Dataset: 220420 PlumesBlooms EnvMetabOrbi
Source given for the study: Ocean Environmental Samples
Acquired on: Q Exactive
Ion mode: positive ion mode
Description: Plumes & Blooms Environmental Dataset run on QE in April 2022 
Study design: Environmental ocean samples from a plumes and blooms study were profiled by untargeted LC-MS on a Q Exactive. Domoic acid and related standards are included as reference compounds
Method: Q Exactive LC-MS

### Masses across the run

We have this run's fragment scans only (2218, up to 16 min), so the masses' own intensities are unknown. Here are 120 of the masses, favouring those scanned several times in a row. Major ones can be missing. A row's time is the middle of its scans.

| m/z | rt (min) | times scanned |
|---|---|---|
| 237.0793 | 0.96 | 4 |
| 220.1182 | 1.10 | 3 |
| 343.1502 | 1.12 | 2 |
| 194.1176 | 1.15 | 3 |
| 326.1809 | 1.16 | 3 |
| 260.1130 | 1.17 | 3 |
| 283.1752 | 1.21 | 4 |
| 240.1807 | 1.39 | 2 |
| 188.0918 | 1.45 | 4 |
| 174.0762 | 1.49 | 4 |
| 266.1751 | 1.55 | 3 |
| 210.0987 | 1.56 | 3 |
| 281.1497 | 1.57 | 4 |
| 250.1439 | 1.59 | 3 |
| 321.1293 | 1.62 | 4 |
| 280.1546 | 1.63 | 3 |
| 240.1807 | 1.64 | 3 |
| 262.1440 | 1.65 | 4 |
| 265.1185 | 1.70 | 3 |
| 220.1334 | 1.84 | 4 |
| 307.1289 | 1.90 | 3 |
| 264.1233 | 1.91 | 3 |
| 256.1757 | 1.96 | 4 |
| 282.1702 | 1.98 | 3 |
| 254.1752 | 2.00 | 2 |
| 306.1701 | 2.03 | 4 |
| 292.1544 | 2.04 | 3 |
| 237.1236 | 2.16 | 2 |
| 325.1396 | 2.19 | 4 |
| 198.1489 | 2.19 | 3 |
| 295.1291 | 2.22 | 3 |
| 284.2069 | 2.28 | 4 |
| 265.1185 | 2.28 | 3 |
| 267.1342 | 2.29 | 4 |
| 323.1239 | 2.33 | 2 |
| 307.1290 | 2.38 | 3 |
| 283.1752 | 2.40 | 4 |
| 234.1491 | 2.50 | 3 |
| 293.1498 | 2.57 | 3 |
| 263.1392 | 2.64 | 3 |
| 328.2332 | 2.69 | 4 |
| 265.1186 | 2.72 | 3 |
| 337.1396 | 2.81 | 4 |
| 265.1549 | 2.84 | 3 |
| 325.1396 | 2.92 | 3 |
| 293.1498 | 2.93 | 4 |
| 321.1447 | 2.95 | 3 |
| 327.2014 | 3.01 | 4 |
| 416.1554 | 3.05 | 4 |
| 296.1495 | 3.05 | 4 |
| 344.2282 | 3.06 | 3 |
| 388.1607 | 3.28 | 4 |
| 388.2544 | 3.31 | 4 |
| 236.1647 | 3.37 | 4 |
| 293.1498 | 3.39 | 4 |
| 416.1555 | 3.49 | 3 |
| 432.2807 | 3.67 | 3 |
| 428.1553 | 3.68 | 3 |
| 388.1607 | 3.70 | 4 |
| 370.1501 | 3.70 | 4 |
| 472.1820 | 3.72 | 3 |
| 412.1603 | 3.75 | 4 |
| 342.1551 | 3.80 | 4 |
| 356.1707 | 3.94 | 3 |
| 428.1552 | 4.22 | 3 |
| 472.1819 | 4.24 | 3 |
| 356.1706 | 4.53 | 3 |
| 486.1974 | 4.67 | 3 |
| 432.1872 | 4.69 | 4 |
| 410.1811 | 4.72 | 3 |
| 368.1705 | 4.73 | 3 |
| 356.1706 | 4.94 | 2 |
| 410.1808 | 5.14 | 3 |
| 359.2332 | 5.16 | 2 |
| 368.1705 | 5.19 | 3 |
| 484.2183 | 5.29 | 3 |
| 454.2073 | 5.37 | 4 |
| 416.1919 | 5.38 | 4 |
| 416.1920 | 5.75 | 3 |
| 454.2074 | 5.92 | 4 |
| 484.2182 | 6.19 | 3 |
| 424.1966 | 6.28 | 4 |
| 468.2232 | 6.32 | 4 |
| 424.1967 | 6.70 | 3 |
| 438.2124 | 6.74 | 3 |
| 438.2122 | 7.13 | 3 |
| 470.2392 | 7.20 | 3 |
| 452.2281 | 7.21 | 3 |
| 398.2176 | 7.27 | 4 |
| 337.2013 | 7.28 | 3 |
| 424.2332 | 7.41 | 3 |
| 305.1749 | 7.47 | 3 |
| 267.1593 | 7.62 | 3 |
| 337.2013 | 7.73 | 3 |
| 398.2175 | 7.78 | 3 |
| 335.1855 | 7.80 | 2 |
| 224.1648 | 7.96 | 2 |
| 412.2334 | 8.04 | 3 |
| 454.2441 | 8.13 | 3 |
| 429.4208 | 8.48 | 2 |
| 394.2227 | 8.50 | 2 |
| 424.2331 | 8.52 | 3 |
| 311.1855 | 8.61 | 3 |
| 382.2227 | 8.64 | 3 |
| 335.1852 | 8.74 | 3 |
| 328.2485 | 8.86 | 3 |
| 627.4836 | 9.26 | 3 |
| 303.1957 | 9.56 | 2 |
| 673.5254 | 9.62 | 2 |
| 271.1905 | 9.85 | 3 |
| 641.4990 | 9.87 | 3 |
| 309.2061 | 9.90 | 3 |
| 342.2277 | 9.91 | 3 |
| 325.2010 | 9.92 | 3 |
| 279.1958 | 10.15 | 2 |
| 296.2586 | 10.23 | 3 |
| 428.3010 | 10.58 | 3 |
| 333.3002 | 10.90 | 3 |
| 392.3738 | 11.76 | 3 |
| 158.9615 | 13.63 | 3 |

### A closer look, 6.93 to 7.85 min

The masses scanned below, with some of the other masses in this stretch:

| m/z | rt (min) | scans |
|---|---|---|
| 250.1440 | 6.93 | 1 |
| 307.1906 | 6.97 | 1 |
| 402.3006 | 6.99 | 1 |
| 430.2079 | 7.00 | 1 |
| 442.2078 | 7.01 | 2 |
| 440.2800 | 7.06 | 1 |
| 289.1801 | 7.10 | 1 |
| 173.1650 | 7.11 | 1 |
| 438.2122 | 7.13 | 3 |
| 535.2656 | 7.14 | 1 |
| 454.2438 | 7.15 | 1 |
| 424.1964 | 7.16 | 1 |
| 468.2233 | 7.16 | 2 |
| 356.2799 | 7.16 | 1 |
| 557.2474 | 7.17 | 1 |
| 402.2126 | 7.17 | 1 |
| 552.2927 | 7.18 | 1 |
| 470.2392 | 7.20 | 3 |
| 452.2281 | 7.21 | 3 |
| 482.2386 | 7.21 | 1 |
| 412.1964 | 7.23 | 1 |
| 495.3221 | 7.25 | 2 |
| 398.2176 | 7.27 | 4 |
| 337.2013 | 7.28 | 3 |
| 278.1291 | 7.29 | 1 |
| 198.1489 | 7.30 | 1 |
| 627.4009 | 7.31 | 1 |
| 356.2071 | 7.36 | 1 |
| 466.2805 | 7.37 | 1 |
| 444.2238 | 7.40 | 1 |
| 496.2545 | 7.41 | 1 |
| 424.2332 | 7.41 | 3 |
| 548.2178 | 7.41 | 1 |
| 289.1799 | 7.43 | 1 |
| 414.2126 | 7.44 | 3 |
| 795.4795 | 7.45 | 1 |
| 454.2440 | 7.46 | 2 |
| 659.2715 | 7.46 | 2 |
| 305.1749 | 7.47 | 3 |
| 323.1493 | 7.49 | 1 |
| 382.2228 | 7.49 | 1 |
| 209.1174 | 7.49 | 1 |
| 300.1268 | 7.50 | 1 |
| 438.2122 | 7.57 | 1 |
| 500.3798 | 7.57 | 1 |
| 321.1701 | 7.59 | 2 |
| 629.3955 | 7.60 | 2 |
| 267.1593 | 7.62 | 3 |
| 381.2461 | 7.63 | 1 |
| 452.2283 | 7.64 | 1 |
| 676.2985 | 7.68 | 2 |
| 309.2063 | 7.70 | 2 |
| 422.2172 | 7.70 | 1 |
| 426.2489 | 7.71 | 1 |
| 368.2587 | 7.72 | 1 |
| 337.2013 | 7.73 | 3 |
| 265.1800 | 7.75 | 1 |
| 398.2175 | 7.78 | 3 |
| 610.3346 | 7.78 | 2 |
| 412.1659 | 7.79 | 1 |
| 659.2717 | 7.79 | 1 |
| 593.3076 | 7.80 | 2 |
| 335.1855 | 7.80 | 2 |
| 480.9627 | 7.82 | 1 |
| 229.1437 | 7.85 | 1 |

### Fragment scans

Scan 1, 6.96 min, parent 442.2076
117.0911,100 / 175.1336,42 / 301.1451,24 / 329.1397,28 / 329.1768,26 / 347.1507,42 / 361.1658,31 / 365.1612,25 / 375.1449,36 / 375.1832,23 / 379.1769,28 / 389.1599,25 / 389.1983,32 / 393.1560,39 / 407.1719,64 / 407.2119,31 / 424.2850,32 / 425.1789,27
C21H32NO9+; most likely C21H28O9 as [M+NH4]+. No structure assigned.

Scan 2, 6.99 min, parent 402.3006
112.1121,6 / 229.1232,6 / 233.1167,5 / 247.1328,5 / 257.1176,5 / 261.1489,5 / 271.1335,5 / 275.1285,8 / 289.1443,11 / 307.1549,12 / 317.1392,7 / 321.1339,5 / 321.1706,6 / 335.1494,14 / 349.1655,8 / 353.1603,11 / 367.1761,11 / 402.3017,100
Fragments with one fitting formula: 112.1121 C7H14N+.

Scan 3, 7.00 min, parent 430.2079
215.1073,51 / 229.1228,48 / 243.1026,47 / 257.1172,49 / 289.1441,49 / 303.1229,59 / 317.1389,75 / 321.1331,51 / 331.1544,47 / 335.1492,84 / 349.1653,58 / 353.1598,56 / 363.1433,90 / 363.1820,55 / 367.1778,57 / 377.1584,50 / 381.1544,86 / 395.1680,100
C20H32NO9+; most likely C20H28O9 as [M+NH4]+. No structure assigned.
Assigned peaks:
  381.1544 C19H25O8+
  363.1433 C19H23O7+
  353.1598 C18H25O7+ (loss of C2H7NO2)
  349.1653 C19H25O6+
  335.1492 C18H23O6+
  331.1544 C19H23O5+
  321.1331 C17H21O6+
  317.1389 C18H21O5+
  303.1229 C17H19O5+
  289.1441 C17H21O4+
  229.1228 C15H17O2+
  215.1073 C14H15O2+

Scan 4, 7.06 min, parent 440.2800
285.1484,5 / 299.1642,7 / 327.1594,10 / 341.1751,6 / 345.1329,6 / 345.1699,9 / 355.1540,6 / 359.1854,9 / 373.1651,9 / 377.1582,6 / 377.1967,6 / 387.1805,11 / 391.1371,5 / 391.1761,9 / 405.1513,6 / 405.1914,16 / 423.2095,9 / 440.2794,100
No annotation.

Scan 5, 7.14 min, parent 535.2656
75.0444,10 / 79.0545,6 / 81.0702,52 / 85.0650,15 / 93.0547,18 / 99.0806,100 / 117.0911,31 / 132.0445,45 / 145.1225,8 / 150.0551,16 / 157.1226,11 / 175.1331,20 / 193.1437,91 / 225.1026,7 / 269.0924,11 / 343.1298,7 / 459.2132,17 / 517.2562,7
C27H39N2O9+; most likely C27H38N2O9 as [M+H]+. No structure assigned.
Assigned peaks:
  517.2562 C27H37N2O8+ (loss of H2O)
  459.2132 C24H31N2O7+ (loss of C3H8O2)
  343.1298 C18H19N2O5+
  269.0924 C15H13N2O3+
  225.1026 C14H13N2O+
  193.1437 C9H21O4+
  175.1331 C9H19O3+
  157.1226 C9H17O2+
  150.0551 C8H8NO2+
  145.1225 C8H17O2+
  132.0445 C8H6NO+
  117.0911 C6H13O2+
  99.0806 C6H11O+
  93.0547 C3H9O3+
  85.0650 C5H9O+
  81.0702 C6H9+
  79.0545 C6H7+
  75.0444 C3H7O2+

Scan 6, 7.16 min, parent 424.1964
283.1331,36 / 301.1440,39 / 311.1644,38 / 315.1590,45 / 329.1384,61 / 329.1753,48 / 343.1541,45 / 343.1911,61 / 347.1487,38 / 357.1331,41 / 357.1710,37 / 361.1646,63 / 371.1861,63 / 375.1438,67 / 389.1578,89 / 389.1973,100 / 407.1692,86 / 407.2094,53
C21H30NO8+; most likely C21H26O8 as [M+NH4]+. No structure assigned.
Assigned peaks:
  375.1438 C20H23O7+
  361.1646 C20H25O6+ (loss of CH5NO2)
  357.1331 C20H21O6+
  347.1487 C19H23O6+ (loss of C2H7NO2)
  343.1541 C20H23O5+
  329.1753 C20H25O4+ (loss of CH5NO4)
  329.1384 C19H21O5+
  315.1590 C19H23O4+
  311.1644 C20H23O3+
  301.1440 C18H21O4+
  283.1331 C18H19O3+

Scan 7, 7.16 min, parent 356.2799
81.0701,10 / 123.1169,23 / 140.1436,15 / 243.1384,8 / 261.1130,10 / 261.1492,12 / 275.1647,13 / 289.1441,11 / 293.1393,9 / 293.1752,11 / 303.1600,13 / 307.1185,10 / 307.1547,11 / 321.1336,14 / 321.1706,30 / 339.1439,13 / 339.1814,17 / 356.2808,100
Best ion formula, uncertain: C20H38NO4+. Another ion of the same compound would help confirm this. Much of the strong signal is not assigned to this ion.

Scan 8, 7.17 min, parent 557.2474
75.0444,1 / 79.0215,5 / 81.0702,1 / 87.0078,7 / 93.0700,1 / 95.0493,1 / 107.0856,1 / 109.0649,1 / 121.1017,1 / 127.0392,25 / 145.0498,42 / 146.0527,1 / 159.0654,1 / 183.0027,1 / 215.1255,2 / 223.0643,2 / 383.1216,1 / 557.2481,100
Comes out with scan 5, and together they fit one molecule, C27H38N2O9, as [M+H]+ there and [M+Na]+ here. The ion is then C27H38N2NaO9+.
Assigned peaks:
  557.2481 C27H38N2NaO9+ precursor
  215.1255 C9H20NaO4+
  145.0498 C6H9O4+
  127.0392 C6H7O3+
  87.0078 C3H3O3+

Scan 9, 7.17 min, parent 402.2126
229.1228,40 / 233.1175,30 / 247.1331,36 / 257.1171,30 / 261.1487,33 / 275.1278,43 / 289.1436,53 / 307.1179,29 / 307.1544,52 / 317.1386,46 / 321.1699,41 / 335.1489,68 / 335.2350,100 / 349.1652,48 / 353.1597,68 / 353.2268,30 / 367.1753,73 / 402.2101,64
C19H32NO8+; most likely C19H28O8 as [M+NH4]+. No structure assigned.
Assigned peaks:
  402.2101 C19H32NO8+ precursor
  367.1753 C19H27O7+ (loss of H2O + NH3)
  353.1597 C18H25O7+
  349.1652 C19H25O6+ (loss of 2 H2O + NH3)
  335.1489 C18H23O6+
  321.1699 C18H25O5+
  317.1386 C18H21O5+
  307.1544 C17H23O5+
  307.1179 C16H19O6+
  289.1436 C17H21O4+
  275.1278 C16H19O4+
  261.1487 C16H21O3+
  257.1171 C16H17O3+

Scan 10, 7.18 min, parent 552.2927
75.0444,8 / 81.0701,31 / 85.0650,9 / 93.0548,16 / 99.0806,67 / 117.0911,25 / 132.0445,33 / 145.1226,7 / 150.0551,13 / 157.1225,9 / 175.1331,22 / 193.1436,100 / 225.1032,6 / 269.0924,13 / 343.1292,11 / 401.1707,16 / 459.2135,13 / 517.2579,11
Comes out with scan 5, and together they fit one molecule, C27H38N2O9, as [M+H]+ there and [M+NH4]+ here. The ion is then C27H42N3O9+.
Assigned peaks:
  459.2135 C24H31N2O7+
  269.0924 C15H13N2O3+
  225.1032 C14H13N2O+
  193.1436 C9H21O4+
  175.1331 C9H19O3+
  157.1225 C9H17O2+
  150.0551 C8H8NO2+
  145.1226 C8H17O2+
  132.0445 C8H6NO+
  117.0911 C6H13O2+
  99.0806 C6H11O+
  93.0548 C3H9O3+
  85.0650 C5H9O+
  81.0701 C6H9+
  75.0444 C3H7O2+

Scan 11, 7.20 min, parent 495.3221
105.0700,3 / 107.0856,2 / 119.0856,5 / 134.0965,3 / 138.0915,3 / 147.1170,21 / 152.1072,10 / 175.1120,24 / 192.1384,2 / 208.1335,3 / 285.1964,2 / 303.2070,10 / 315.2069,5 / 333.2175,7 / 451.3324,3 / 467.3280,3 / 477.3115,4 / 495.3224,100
The ion is C30H43N2O4+.
Assigned peaks:
  495.3224 C30H43N2O4+ precursor
  477.3115 C30H41N2O3+ (loss of H2O)
  467.3280 C29H43N2O3+ (loss of CO)
  451.3324 C29H43N2O2+ (loss of CO2)
  333.2175 C19H29N2O3+
  315.2069 C19H27N2O2+
  303.2070 C18H27N2O2+
  285.1964 C18H25N2O+
  208.1335 C12H18NO2+
  192.1384 C12H18NO+
  175.1120 C12H15O+
  152.1072 C9H14NO+
  147.1170 C11H15+
  138.0915 C8H12NO+
  134.0965 C9H12N+
  119.0856 C9H11+
  107.0856 C8H11+
  105.0700 C8H9+

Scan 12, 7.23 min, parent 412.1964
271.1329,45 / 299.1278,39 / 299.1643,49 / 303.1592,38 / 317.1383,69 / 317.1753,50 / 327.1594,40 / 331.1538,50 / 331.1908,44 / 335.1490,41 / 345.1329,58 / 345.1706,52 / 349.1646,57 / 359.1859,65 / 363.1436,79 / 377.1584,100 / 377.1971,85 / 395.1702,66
C20H30NO8+; most likely C20H26O8 as [M+NH4]+. No structure assigned.
Assigned peaks:
  395.1702 C20H27O8+ (loss of NH3)
  363.1436 C19H23O7+
  349.1646 C19H25O6+ (loss of CH5NO2)
  345.1329 C19H21O6+
  335.1490 C18H23O6+ (loss of C2H7NO2)
  331.1538 C19H23O5+
  317.1753 C19H25O4+ (loss of CH5NO4)
  317.1383 C18H21O5+
  303.1592 C18H23O4+
  299.1643 C19H23O3+
  299.1278 C18H19O4+
  271.1329 C17H19O3+

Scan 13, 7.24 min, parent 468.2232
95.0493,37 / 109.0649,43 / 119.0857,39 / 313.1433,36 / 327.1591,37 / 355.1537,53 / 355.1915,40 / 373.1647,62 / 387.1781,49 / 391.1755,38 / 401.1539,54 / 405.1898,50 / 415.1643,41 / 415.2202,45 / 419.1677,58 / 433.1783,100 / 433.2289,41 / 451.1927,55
The ion is C23H34NO9+.
Assigned peaks:
  415.2202 C20H33NO8+•
  391.1755 C21H27O7+ (loss of C2H7NO2)
  373.1647 C21H25O6+
  355.1915 C22H27O4+
  355.1537 C21H23O5+
  327.1591 C20H23O4+
  119.0857 C9H11+
  109.0649 C7H9O+
  95.0493 C6H7O+

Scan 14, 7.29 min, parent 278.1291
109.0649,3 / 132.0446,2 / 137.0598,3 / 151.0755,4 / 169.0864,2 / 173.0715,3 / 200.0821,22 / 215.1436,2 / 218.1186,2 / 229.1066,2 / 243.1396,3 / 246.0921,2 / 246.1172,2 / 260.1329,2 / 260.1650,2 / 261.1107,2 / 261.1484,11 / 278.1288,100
Likely Coelenteramine, Nc1ncc(-c2ccc(O)cc2)nc1Cc1ccccc1 or a close isomer (C17H15N3O, [M+H]+).
Structure candidates for C17H15N3O [M+H]+, most likely first:
  Coelenteramine, Nc1ncc(-c2ccc(O)cc2)nc1Cc1ccccc1 (30%)
  none of these (70%)
Assigned peaks:
  278.1288 C17H16N3O+ precursor
  200.0821 C11H10N3O+ (loss of C6H6)
  173.0715 C10H9N2O+
  132.0446 C8H6NO+
  109.0649 C7H9O+

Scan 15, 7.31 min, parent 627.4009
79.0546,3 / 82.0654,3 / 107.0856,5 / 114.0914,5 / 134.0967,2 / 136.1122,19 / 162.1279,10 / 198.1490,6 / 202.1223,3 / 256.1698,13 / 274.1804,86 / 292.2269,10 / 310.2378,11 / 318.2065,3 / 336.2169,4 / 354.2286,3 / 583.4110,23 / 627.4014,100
C36H55N2O7+; most likely C36H54N2O7 as [M+H]+. No structure assigned.
Assigned peaks:
  627.4014 C36H55N2O7+ precursor
  583.4110 C35H55N2O5+ (loss of CO2)
  336.2169 C19H30NO4+
  310.2378 C18H32NO3+
  292.2269 C18H30NO2+
  274.1804 C17H24NO2+
  256.1698 C17H22NO+
  198.1490 C11H20NO2+
  162.1279 C11H16N+
  136.1122 C9H14N+
  114.0914 C6H12NO+
  107.0856 C8H11+

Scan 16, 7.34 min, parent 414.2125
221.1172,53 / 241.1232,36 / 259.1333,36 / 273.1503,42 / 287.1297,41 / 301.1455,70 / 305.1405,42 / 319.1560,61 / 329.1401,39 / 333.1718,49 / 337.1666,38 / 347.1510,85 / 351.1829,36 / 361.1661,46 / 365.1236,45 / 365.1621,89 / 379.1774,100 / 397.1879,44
The ion is C20H32NO8+. This scan alone may not settle the call.

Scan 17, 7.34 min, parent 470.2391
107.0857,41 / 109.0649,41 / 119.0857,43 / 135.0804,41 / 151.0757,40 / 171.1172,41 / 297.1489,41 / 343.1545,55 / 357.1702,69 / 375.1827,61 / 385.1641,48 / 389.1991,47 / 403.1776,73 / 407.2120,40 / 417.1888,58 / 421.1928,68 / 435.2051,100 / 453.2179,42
The ion is C23H36NO9+.
Assigned peaks:
  385.1641 C22H25O6+
  357.1702 C21H25O5+
  343.1545 C20H23O5+
  171.1172 C13H15+
  151.0757 C9H11O2+
  135.0804 C9H11O+
  119.0857 C9H11+
  109.0649 C7H9O+
  107.0857 C8H11+

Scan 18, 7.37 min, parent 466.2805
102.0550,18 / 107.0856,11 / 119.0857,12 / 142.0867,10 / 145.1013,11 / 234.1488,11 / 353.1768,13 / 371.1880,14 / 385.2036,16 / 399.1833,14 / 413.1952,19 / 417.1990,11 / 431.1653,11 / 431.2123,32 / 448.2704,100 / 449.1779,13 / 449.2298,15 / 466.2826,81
Best ion formula, uncertain: C25H40NO7+.
Assigned peaks:
  466.2826 C25H40NO7+ precursor
  448.2704 C25H38NO6+ (loss of H2O)
  234.1488 C14H20NO2+
  145.1013 C11H13+
  142.0867 C7H12NO2+
  119.0857 C9H11+
  107.0856 C8H11+
  102.0550 C4H8NO2+

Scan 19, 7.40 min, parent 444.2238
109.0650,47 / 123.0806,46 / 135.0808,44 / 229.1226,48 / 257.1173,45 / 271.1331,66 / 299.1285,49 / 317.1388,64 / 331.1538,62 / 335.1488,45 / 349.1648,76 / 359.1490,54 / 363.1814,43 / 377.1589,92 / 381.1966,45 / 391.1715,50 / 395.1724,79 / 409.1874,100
C21H34NO9+; most likely C21H30O9 as [M+NH4]+. No structure assigned.
Assigned peaks:
  377.1589 C20H25O7+
  363.1814 C20H27O6+
  359.1490 C20H23O6+
  349.1648 C19H25O6+
  335.1488 C18H23O6+
  331.1538 C19H23O5+
  317.1388 C18H21O5+
  299.1285 C18H19O4+
  229.1226 C15H17O2+
  135.0808 C9H11O+
  123.0806 C8H11O+
  109.0650 C7H9O+

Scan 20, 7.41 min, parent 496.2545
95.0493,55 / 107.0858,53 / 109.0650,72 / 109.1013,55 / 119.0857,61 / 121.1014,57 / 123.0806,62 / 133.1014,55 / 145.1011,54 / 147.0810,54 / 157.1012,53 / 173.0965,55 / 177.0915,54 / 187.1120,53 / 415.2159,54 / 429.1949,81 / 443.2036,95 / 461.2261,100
The ion is C25H38NO9+.
Assigned peaks:
  187.1120 C13H15O+
  177.0915 C11H13O2+
  173.0965 C12H13O+
  157.1012 C12H13+
  147.0810 C10H11O+
  145.1011 C11H13+
  133.1014 C10H13+
  123.0806 C8H11O+
  121.1014 C9H13+
  119.0857 C9H11+
  109.1013 C8H13+
  109.0650 C7H9O+
  107.0858 C8H11+
  95.0493 C6H7O+

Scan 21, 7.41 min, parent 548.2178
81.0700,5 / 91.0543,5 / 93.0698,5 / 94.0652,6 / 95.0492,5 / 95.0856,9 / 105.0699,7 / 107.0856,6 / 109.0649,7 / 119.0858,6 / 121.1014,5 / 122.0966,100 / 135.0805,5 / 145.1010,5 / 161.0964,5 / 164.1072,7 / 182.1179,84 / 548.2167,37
Ranked ion formulas (unconfirmed): C33H30N3O5+, score 0.25; C20H38NO16+, score 0.22. Fragments with one fitting formula: 164.1072 C10H14NO+, 135.0805 C9H11O+, 122.0966 C8H12N+, 119.0858 C9H11+, 109.0649 C7H9O+, 107.0856 C8H11+, 105.0699 C8H9+, 95.0856 C7H11+, 95.0492 C6H7O+, 94.0652 C6H8N+.

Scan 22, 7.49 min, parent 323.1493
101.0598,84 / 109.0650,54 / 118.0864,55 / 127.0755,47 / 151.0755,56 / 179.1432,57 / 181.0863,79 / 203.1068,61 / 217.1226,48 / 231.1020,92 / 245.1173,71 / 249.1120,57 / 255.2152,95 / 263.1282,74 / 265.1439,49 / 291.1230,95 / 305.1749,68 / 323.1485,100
Best ion formula, uncertain: C17H23O6+.
Assigned peaks:
  323.1485 C17H23O6+ precursor
  291.1230 C16H19O5+ (loss of CH4O)
  265.1439 C15H21O4+ (loss of C2H2O2)
  263.1282 C15H19O4+ (loss of C2H4O2)
  249.1120 C14H17O4+ (loss of C3H6O2)
  245.1173 C15H17O3+ (loss of C2H6O3)
  231.1020 C14H15O3+ (loss of C3H8O3)
  217.1226 C14H17O2+
  203.1068 C13H15O2+
  181.0863 C10H13O3+
  179.1432 C12H19O+
  151.0755 C9H11O2+
  127.0755 C7H11O2+
  109.0650 C7H9O+
  101.0598 C5H9O2+

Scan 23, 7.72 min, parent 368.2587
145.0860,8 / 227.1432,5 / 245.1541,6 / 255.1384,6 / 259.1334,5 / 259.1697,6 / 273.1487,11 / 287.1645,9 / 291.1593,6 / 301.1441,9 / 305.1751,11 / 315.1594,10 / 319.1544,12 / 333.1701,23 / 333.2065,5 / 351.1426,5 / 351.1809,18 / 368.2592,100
Fragments with one fitting formula: 145.0860 C7H13O3+.

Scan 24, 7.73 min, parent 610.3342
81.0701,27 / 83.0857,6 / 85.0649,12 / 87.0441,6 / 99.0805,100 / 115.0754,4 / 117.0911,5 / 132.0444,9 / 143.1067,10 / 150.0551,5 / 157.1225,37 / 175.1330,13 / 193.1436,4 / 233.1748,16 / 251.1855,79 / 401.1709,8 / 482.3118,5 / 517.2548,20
C30H48N3O10+; most likely C30H44N2O10 as [M+NH4]+. No structure assigned.
Assigned peaks:
  517.2548 C27H37N2O8+
  482.3118 C26H44NO7+
  251.1855 C12H27O5+
  233.1748 C12H25O4+
  175.1330 C9H19O3+
  157.1225 C9H17O2+
  150.0551 C8H8NO2+
  143.1067 C8H15O2+
  132.0444 C8H6NO+
  117.0911 C6H13O2+
  99.0805 C6H11O+
  87.0441 C4H7O2+
  85.0649 C5H9O+
  83.0857 C6H11+
  81.0701 C6H9+

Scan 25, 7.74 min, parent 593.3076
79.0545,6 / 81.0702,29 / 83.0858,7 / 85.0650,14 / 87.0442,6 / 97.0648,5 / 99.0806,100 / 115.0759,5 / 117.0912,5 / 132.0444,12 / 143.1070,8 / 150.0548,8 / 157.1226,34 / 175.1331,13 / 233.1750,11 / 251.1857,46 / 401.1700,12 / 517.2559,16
Comes out with scan 24, and the two masses fit one molecule, C30H44N2O10, as [M+NH4]+ there and [M+H]+ here. That would make the ion C30H45N2O10+.
Assigned peaks:
  517.2559 C27H37N2O8+ (loss of C3H8O2)
  401.1700 C21H25N2O6+
  251.1857 C12H27O5+
  233.1750 C12H25O4+
  175.1331 C9H19O3+
  157.1226 C9H17O2+
  150.0548 C8H8NO2+
  143.1070 C8H15O2+
  132.0444 C8H6NO+
  117.0912 C6H13O2+
  115.0759 C6H11O2+
  99.0806 C6H11O+
  97.0648 C6H9O+
  87.0442 C4H7O2+
  85.0650 C5H9O+
  83.0858 C6H11+
  81.0702 C6H9+
  79.0545 C6H7+

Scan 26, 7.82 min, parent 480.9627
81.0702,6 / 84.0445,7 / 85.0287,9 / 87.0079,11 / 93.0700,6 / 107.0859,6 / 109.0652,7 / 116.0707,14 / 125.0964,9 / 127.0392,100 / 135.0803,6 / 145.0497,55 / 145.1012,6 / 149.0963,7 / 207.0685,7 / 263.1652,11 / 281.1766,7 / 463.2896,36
Fragments with one fitting formula: 149.0963 C10H13O+, 145.1012 C11H13+, 145.0497 C6H9O4+, 135.0803 C9H11O+, 127.0392 C6H7O3+, 125.0964 C8H13O+, 116.0707 C5H10NO2+, 109.0652 C7H9O+, 107.0859 C8H11+, 93.0700 C7H9+, 87.0079 C3H3O3+, 85.0287 C4H5O2+, 84.0445 C4H6NO+, 81.0702 C6H9+.

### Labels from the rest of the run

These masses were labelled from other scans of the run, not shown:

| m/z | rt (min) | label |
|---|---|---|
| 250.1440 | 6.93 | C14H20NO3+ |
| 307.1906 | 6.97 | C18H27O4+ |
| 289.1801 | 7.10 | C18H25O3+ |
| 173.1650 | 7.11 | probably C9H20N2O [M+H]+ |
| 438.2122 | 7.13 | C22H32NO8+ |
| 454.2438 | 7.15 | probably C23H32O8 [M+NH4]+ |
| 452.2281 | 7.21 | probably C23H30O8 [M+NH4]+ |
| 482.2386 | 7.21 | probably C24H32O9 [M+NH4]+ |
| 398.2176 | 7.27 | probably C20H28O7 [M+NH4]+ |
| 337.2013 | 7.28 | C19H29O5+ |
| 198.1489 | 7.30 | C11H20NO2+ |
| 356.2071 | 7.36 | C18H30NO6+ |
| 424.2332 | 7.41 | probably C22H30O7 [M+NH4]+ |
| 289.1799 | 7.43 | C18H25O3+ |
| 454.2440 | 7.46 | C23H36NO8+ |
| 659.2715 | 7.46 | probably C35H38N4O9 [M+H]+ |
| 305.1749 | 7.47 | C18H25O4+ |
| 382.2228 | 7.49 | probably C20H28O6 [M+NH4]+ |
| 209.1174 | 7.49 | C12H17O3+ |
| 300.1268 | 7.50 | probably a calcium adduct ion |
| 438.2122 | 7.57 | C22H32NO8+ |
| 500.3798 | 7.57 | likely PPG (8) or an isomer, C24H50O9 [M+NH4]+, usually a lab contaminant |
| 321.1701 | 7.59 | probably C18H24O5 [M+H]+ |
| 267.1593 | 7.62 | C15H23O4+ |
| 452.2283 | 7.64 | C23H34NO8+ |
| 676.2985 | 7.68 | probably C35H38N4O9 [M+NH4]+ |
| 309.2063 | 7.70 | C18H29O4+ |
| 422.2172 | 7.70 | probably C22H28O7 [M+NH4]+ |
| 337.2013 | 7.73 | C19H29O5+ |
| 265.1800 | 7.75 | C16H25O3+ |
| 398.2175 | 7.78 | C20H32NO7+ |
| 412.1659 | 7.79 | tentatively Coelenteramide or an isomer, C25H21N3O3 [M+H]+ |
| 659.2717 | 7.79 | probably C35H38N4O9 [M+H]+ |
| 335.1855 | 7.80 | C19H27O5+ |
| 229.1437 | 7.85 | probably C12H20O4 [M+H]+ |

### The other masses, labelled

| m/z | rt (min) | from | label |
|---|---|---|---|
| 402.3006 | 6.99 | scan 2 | unknown |
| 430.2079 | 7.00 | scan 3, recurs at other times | probably C20H28O9 [M+NH4]+ (perhaps background, or a peak's tail) |
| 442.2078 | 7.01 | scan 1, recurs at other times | probably C21H28O9 [M+NH4]+ (perhaps background, or a peak's tail) |
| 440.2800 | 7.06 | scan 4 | unknown |
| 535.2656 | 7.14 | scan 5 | probably C27H38N2O9 [M+H]+ |
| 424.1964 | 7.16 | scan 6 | probably C21H26O8 [M+NH4]+ |
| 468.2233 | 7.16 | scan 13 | C23H34NO9+ |
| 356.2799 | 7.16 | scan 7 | tentatively C20H38NO4+ (the spectrum may be mixed) |
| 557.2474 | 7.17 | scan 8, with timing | probably [M+Na]+ of the molecule that gives 535.2656 (C27H38N2O9) |
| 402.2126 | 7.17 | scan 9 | probably C19H28O8 [M+NH4]+ |
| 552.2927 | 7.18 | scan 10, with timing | probably [M+NH4]+ of the molecule that gives 535.2656 (C27H38N2O9) |
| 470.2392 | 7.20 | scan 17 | C23H36NO9+ |
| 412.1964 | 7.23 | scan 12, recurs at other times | probably C20H26O8 [M+NH4]+ (perhaps background, or a peak's tail) |
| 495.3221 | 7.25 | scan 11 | C30H43N2O4+ |
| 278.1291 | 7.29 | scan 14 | likely Coelenteramine or an isomer, C17H15N3O [M+H]+ |
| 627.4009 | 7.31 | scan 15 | probably C36H54N2O7 [M+H]+ |
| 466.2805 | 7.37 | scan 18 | tentatively C25H40NO7+ |
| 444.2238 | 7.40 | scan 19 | probably C21H30O9 [M+NH4]+ |
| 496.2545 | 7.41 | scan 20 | C25H38NO9+ |
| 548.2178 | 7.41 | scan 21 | unknown |
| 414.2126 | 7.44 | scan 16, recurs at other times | probably C20H32NO8+ (perhaps background, or a peak's tail) |
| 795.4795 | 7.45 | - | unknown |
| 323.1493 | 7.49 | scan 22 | tentatively C17H23O6+ |
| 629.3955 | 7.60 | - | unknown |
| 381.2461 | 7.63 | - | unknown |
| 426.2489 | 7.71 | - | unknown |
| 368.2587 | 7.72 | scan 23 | unknown |
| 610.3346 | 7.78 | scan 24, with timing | probably [M+NH4]+ of the molecule that gives 593.3076 (C30H44N2O10) |
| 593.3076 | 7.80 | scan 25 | probably C30H44N2O10 [M+H]+ |
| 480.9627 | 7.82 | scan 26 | unknown |

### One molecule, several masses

- At 7.14 min, 3 masses probably come from one molecule, C27H38N2O9: 535.2656 [M+H]+, 557.2474 [M+Na]+ and 552.2927 [M+NH4]+.
- At 7.80 min, 2 masses probably come from one molecule, C30H44N2O10: 593.3076 [M+H]+ and 610.3346 [M+NH4]+.